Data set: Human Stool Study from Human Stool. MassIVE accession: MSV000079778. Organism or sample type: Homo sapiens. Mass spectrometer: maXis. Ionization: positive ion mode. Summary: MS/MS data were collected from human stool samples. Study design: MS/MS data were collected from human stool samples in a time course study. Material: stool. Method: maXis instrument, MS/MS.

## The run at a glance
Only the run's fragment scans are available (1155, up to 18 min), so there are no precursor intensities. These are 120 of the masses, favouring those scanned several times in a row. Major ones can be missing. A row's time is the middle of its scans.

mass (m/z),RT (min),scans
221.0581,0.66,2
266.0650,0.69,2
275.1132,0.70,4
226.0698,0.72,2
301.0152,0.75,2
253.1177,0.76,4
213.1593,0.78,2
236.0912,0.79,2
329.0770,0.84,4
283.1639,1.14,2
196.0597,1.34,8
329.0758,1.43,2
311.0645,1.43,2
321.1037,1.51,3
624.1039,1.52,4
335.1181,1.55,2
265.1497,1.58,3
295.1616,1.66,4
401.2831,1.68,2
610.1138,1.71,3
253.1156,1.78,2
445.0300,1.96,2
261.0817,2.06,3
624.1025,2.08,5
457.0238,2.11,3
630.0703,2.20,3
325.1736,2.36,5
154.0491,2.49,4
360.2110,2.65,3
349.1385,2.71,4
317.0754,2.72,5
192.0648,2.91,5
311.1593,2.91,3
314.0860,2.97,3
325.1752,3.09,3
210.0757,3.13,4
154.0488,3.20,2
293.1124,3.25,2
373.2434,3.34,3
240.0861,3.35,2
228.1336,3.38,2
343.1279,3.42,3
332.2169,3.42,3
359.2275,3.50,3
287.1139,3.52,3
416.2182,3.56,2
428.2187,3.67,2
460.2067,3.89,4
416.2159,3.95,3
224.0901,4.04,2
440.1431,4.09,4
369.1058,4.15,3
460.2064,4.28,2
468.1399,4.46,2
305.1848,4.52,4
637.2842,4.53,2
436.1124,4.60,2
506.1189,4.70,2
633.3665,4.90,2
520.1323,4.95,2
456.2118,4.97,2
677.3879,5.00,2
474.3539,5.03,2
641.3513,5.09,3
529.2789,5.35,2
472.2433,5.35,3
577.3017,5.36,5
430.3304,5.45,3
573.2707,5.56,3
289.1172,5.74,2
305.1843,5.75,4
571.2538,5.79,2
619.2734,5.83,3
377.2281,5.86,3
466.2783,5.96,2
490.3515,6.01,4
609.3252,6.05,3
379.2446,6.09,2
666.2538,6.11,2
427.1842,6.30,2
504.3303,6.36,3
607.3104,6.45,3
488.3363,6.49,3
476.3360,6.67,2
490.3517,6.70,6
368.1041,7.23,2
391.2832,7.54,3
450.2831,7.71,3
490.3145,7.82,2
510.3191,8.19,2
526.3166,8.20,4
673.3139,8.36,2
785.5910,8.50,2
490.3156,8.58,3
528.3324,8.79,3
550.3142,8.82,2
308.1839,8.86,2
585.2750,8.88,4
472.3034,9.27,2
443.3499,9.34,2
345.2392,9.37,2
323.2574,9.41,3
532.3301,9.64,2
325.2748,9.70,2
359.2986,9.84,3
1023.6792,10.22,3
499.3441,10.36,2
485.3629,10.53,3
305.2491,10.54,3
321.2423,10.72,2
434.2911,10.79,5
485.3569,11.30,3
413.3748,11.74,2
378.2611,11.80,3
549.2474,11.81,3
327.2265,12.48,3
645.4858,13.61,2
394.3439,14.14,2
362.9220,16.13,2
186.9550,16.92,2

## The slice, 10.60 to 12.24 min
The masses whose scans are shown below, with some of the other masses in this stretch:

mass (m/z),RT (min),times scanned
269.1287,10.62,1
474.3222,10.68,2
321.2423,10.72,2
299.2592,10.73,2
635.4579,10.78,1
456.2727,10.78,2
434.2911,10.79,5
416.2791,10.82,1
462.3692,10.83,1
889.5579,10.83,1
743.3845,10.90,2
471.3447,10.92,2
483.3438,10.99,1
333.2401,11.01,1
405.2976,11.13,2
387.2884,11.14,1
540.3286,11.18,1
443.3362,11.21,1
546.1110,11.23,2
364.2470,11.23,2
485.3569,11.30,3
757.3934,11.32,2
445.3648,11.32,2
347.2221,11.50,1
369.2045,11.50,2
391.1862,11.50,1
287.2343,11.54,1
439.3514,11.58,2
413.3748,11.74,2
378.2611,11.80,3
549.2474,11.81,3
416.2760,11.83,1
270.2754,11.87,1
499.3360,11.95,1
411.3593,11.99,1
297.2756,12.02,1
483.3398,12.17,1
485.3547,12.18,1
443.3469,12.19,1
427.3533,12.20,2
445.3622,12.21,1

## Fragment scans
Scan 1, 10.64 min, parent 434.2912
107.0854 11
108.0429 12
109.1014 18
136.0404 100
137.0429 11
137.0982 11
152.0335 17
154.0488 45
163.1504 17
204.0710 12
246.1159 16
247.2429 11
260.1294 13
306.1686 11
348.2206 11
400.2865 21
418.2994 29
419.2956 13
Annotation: Ion formula probably C25H40NO5+. A better scan would help confirm this.

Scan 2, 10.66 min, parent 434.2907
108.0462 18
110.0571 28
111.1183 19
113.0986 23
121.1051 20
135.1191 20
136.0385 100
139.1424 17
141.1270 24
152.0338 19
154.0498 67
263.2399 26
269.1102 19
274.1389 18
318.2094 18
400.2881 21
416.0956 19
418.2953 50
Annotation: Ion formula probably C25H40NO5+. A better scan would help confirm this.

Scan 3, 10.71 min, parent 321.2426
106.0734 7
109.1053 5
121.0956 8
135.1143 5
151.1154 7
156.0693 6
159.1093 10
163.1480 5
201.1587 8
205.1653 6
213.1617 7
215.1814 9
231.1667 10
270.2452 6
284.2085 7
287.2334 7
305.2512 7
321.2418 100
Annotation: Ion formula probably C20H33O3+.

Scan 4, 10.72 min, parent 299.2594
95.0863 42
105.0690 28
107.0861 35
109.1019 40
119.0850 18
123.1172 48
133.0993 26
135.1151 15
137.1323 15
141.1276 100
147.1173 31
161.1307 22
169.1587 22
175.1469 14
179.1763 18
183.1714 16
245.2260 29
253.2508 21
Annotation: Tentatively 10-Oxooctadecanoic acid, CCCCCCCCC(=O)CCCCCCCCC(=O)O (C18H34O3, [M+H]+). A better scan would help confirm this. Confidence 0.57.
Chance of each structure for C18H34O3 [M+H]+: 57% 10-Oxooctadecanoic acid, CCCCCCCCC(=O)CCCCCCCCC(=O)O | 3% FA 18:1+1O, CCCCCCCCC1OC1CCCCCCCC(=O)O | 40% none of these
Assigned peaks: m/z 253.2508 C17H33O+ loss of CH2O2 | m/z 245.2260 C18H29+ loss of 3 H2O | m/z 169.1587 C11H21O+ | m/z 161.1307 C12H17+ | m/z 147.1173 C11H15+ | m/z 141.1276 C9H17O+ | m/z 137.1323 C10H17+ | m/z 135.1151 C10H15+ | m/z 133.0993 C10H13+ | m/z 123.1172 C9H15+ | m/z 119.0850 C9H11+ | m/z 109.1019 C8H13+ | m/z 107.0861 C8H11+ | m/z 105.0690 C8H9+ | m/z 95.0863 C7H11+

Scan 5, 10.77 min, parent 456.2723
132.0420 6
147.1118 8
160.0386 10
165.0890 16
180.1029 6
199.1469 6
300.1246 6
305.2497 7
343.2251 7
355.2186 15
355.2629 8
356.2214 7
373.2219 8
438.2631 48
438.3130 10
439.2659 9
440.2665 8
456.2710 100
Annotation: Ion formula probably C25H39NNaO5+. Another ion of the same compound would help confirm this. Confidence 0.61.
Assigned peaks: m/z 456.2710 precursor | m/z 438.2631 C25H37NNaO4+ loss of H2O | m/z 355.2629 C24H35O2+ | m/z 199.1469 C15H19+ | m/z 160.0386 C9H6NO2+ | m/z 132.0420 C6H7NNaO+

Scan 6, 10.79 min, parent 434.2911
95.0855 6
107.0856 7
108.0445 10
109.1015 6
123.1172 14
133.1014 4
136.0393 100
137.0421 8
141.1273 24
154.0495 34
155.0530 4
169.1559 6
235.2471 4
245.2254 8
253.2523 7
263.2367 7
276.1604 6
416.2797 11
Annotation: Likely formula C25H39NO5 ([M+H]+, ion C25H40NO5+). Confidence 0.92. Likely class: Benzene and substituted derivatives. A better scan would help confirm this.
Assigned peaks: m/z 416.2797 C25H38NO4+ loss of H2O | m/z 276.1604 C16H22NO3+ | m/z 263.2367 C18H31O+ | m/z 253.2523 C17H33O+ | m/z 245.2254 C18H29+ | m/z 154.0495 C7H8NO3+ | m/z 141.1273 C9H17O+ | m/z 136.0393 C7H6NO2+ | m/z 133.1014 C10H13+ | m/z 123.1172 C9H15+ | m/z 109.1015 C8H13+ | m/z 108.0445 C6H6NO+ | m/z 107.0856 C8H11+ | m/z 95.0855 C7H11+

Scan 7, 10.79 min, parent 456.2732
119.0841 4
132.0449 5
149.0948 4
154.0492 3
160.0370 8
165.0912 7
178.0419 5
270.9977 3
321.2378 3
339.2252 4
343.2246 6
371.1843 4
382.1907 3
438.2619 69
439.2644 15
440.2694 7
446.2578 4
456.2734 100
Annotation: Elutes with scan 6, and the two masses fit one molecule, C25H39NO5, as [M+H]+ there and [M+Na]+ here. So this ion is probably C25H39NNaO5+.
Assigned peaks: m/z 456.2734 precursor | m/z 438.2619 C25H37NNaO4+ loss of H2O | m/z 339.2252 C21H32NaO2+ | m/z 165.0912 C10H13O2+ | m/z 154.0492 C7H8NO3+ | m/z 149.0948 C10H13O+ | m/z 132.0449 C8H6NO+ | m/z 119.0841 C9H11+

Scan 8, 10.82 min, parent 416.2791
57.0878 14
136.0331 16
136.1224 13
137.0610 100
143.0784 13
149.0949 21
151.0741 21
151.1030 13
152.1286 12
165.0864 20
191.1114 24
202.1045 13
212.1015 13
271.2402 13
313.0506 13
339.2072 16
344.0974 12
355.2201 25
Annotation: The ion is C25H38NO4+. Another ion of the same compound would help confirm this. Much of the strong signal is not assigned to this ion.

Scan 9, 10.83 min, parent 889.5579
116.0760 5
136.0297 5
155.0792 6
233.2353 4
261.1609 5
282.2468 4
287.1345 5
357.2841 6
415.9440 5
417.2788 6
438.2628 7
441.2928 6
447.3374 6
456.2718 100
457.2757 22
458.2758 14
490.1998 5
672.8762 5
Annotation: Comes out with scan 6, and together they fit one molecule, C25H39NO5, as [M+H]+ there and [2M+Na]+ here. That would make the ion C50H78N2NaO10+.
Assigned peaks: m/z 357.2841 C21H38N2NaO+

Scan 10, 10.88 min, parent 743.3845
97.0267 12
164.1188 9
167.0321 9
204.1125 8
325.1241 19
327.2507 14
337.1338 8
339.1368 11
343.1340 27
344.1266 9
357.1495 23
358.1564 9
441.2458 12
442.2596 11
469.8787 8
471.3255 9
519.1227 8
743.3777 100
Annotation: Unknown.

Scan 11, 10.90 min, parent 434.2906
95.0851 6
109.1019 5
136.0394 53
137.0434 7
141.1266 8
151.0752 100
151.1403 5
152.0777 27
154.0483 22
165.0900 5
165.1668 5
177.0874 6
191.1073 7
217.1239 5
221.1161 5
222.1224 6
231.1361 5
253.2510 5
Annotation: Ion formula probably C25H40NO5+. Confidence 0.63.
Assigned peaks: m/z 253.2510 C17H33O+ | m/z 231.1361 C15H19O2+ | m/z 221.1161 C13H17O3+ | m/z 191.1073 C12H15O2+ | m/z 165.0900 C10H13O2+ | m/z 154.0483 C7H8NO3+ | m/z 151.0752 C9H11O2+ | m/z 141.1266 C9H17O+ | m/z 136.0394 C7H6NO2+ | m/z 109.1019 C8H13+ | m/z 95.0851 C7H11+

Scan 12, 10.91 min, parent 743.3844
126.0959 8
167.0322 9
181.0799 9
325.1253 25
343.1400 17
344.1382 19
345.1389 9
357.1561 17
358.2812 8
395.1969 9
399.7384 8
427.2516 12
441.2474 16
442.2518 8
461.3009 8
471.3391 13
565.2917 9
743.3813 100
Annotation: No confident match or formula.

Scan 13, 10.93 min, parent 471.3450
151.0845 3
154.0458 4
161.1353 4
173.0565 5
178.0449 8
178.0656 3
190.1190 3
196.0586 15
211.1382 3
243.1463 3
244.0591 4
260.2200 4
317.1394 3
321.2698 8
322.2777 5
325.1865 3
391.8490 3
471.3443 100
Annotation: The ion is C30H47O4+. A better scan would help confirm this.

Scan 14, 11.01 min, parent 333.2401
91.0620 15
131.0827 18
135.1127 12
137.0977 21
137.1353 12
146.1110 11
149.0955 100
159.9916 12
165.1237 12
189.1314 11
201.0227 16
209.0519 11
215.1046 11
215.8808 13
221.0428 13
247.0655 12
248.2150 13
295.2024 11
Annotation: Ion formula probably C21H33O3+. Much of the strong signal is not assigned to this ion.

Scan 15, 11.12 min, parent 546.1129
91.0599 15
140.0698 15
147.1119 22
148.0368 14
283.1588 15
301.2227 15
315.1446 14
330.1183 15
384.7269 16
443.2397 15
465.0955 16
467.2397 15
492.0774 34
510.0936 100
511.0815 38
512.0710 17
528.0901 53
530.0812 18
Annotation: Neutral losses: 2 H2O to 510.0936, 3 H2O to 492.0774.

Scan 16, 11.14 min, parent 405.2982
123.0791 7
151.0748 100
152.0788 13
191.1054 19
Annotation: [M+H]+ of C25H40O4; probably 11'-Carboxy-gamma-chromanol, Cc1c(O)cc2c(c1C)OC(C)(CCCC(C)CCCC(C)CCC(=O)O)CC2 or a near isomer. Confidence 0.71.
Assigned peaks: m/z 191.1054 C12H15O2+ | m/z 151.0748 C9H11O2+ | m/z 123.0791 C8H11O+

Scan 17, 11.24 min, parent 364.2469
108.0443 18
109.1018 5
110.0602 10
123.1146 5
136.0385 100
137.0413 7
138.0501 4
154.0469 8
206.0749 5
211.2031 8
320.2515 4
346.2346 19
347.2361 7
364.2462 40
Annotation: [M+H]+ of C21H33NO4; probably 2-hydroxy-5-(tetradecanoylamino)benzoic acid, CCCCCCCCCCCCCC(=O)Nc1ccc(O)c(C(=O)O)c1 or a near isomer. Confidence 0.74. Likely class: Benzene and substituted derivatives.
Assigned peaks: m/z 364.2462 precursor | m/z 346.2346 C21H32NO3+ loss of H2O | m/z 211.2031 C14H27O+ | m/z 136.0385 C7H6NO2+ | m/z 110.0602 C6H8NO+ | m/z 109.1018 C8H13+ | m/z 108.0443 C6H6NO+

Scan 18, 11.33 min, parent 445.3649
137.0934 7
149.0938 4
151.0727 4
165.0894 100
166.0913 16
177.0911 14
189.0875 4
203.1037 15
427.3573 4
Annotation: Ion formula probably C29H49O3+. Confidence 0.86.
Assigned peaks: m/z 427.3573 C29H47O2+ loss of H2O | m/z 203.1037 C13H15O2+ | m/z 177.0911 C11H13O2+ | m/z 165.0894 C10H13O2+ | m/z 149.0938 C10H13O+

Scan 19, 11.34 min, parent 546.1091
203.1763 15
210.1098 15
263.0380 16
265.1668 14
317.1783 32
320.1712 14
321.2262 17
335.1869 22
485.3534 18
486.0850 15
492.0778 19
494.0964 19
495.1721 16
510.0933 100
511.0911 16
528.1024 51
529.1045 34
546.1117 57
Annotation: Neutral losses: 3 H2O to 492.0778, C2H4O2 to 486.0850.

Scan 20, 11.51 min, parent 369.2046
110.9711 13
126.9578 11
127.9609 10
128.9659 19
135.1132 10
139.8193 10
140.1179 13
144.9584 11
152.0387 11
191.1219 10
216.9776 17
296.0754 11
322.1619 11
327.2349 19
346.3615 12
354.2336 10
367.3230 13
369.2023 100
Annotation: Ion formula probably C18H34NaO4S+. Another ion of the same compound would help confirm this. Much of the strong signal is not assigned to this ion.

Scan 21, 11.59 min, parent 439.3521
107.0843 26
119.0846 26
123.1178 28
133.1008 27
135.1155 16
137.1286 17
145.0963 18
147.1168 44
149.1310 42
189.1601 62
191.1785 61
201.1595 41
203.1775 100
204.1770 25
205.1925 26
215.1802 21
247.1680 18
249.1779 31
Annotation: Likely formula C30H48O3 ([M+H-H2O]+, ion C30H47O2+). A better scan would help confirm this. Confidence 0.87.
Chance of each structure: 19% Oleanolic acid, CC1(C)CCC2(C(=O)O)CCC3(C)C(=CCC4C5(C)CCC(O)C(C)(C)C5CCC43C)C2C1 as [M+H-H2O]+ | 10% Katonic acid, CC1(C(=O)O)CCC2(C)CCC3(C)C(=CCC4C5(C)CCC(O)C(C)(C)C5CCC43C)C2C1 as [M+H-H2O]+ | 7% Betulinic Acid, C=C(C)C1CCC2(C(=O)O)CCC3(C)C(CCC4C5(C)CCC(O)C(C)(C)C5CCC43C)C12 as [M+H-H2O]+ | 7% Ursolic acid, CC1CCC2(C(=O)O)CCC3(C)C(=CCC4C5(C)CCC(O)C(C)(C)C5CCC43C)C2C1C as [M+H-H2O]+ | 7% CC1(C)CCC2(C(=O)O)CCC3(C)C(=CCC4C5(C)CC=CC(C)(C)C5CCC43C)C2C1 as [M+H]+ | 50% none of these
Assigned peaks: m/z 247.1680 C16H23O2+ | m/z 215.1802 C16H23+ | m/z 205.1925 C15H25+ | m/z 203.1775 C15H23+ | m/z 191.1785 C14H23+ | m/z 149.1310 C11H17+ | m/z 147.1168 C11H15+ | m/z 135.1155 C10H15+ | m/z 133.1008 C10H13+ | m/z 119.0846 C9H11+ | m/z 107.0843 C8H11+

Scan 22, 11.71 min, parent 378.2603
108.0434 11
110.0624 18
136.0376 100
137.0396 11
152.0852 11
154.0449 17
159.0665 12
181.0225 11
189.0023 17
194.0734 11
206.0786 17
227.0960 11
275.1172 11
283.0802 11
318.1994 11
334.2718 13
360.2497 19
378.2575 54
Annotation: Neutral losses: H2O to 360.2497, CO2 to 334.2718.

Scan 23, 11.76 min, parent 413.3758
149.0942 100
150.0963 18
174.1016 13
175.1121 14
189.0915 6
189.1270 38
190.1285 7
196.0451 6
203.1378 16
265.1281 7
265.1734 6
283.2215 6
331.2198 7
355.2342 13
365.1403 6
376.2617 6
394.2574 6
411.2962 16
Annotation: Ion formula probably C29H49O+. Confidence 0.83.
Assigned peaks: m/z 189.1270 C13H17O+ | m/z 175.1121 C12H15O+ | m/z 149.0942 C10H13O+

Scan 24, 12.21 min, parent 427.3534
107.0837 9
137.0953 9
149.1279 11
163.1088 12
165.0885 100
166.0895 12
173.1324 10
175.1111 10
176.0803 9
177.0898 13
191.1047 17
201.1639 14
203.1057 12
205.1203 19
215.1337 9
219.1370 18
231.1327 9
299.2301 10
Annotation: Ion formula probably C29H47O2+. Much of the strong signal is not assigned to this ion.

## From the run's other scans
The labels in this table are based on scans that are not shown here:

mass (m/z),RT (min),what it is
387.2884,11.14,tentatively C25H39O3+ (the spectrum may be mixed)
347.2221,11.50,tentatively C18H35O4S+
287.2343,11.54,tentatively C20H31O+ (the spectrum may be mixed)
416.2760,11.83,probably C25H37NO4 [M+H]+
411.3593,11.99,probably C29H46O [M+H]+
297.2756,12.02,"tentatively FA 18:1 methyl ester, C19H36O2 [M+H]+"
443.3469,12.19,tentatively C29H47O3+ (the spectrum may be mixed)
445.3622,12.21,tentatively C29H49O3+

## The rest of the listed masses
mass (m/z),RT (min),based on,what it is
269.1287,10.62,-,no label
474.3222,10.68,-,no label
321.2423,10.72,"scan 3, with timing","tentatively C20H33O3+, though it may just be [M+Na]+ of the molecule that gives 299.2592 (tentatively 10-Oxooctadecanoic acid)"
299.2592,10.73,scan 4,"tentatively 10-Oxooctadecanoic acid, C18H34O3 [M+H]+"
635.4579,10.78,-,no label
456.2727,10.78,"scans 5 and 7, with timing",probably [M+Na]+ of the molecule that gives 434.2911 (C25H39NO5)
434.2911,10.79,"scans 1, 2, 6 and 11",probably C25H39NO5 [M+H]+
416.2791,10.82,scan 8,probably C25H38NO4+ (the spectrum may be mixed)
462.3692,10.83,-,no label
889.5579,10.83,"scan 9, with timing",probably [2M+Na]+ of the molecule that gives 434.2911 (C25H39NO5)
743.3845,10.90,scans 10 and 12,no label
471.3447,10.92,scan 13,probably C30H47O4+
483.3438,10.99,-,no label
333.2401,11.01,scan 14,tentatively C21H33O3+ (the spectrum may be mixed)
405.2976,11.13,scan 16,"likely 11'-Carboxy-gamma-chromanol or an isomer, C25H40O4 [M+H]+"
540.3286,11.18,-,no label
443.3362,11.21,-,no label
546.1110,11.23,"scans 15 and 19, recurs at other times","no label (perhaps background, or a peak's tail)"
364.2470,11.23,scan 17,"likely 2-hydroxy-5-(tetradecanoylamino)benzoic acid or an isomer, C21H33NO4 [M+H]+"
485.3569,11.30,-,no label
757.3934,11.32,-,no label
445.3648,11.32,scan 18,tentatively C29H49O3+
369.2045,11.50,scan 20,tentatively C18H34NaO4S+ (the spectrum may be mixed)
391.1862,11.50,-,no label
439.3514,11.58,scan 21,probably C30H48O3 [M+H-H2O]+
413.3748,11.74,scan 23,tentatively C29H49O+
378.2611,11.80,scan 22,no label
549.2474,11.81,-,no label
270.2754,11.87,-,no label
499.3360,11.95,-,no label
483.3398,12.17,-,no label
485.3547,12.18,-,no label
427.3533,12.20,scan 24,tentatively C29H47O2+ (the spectrum may be mixed)

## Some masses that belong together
- At 10.79 min, 3 masses probably come from one molecule, C25H39NO5: 434.2911 [M+H]+, 456.2727 [M+Na]+ and 889.5579 [2M+Na]+.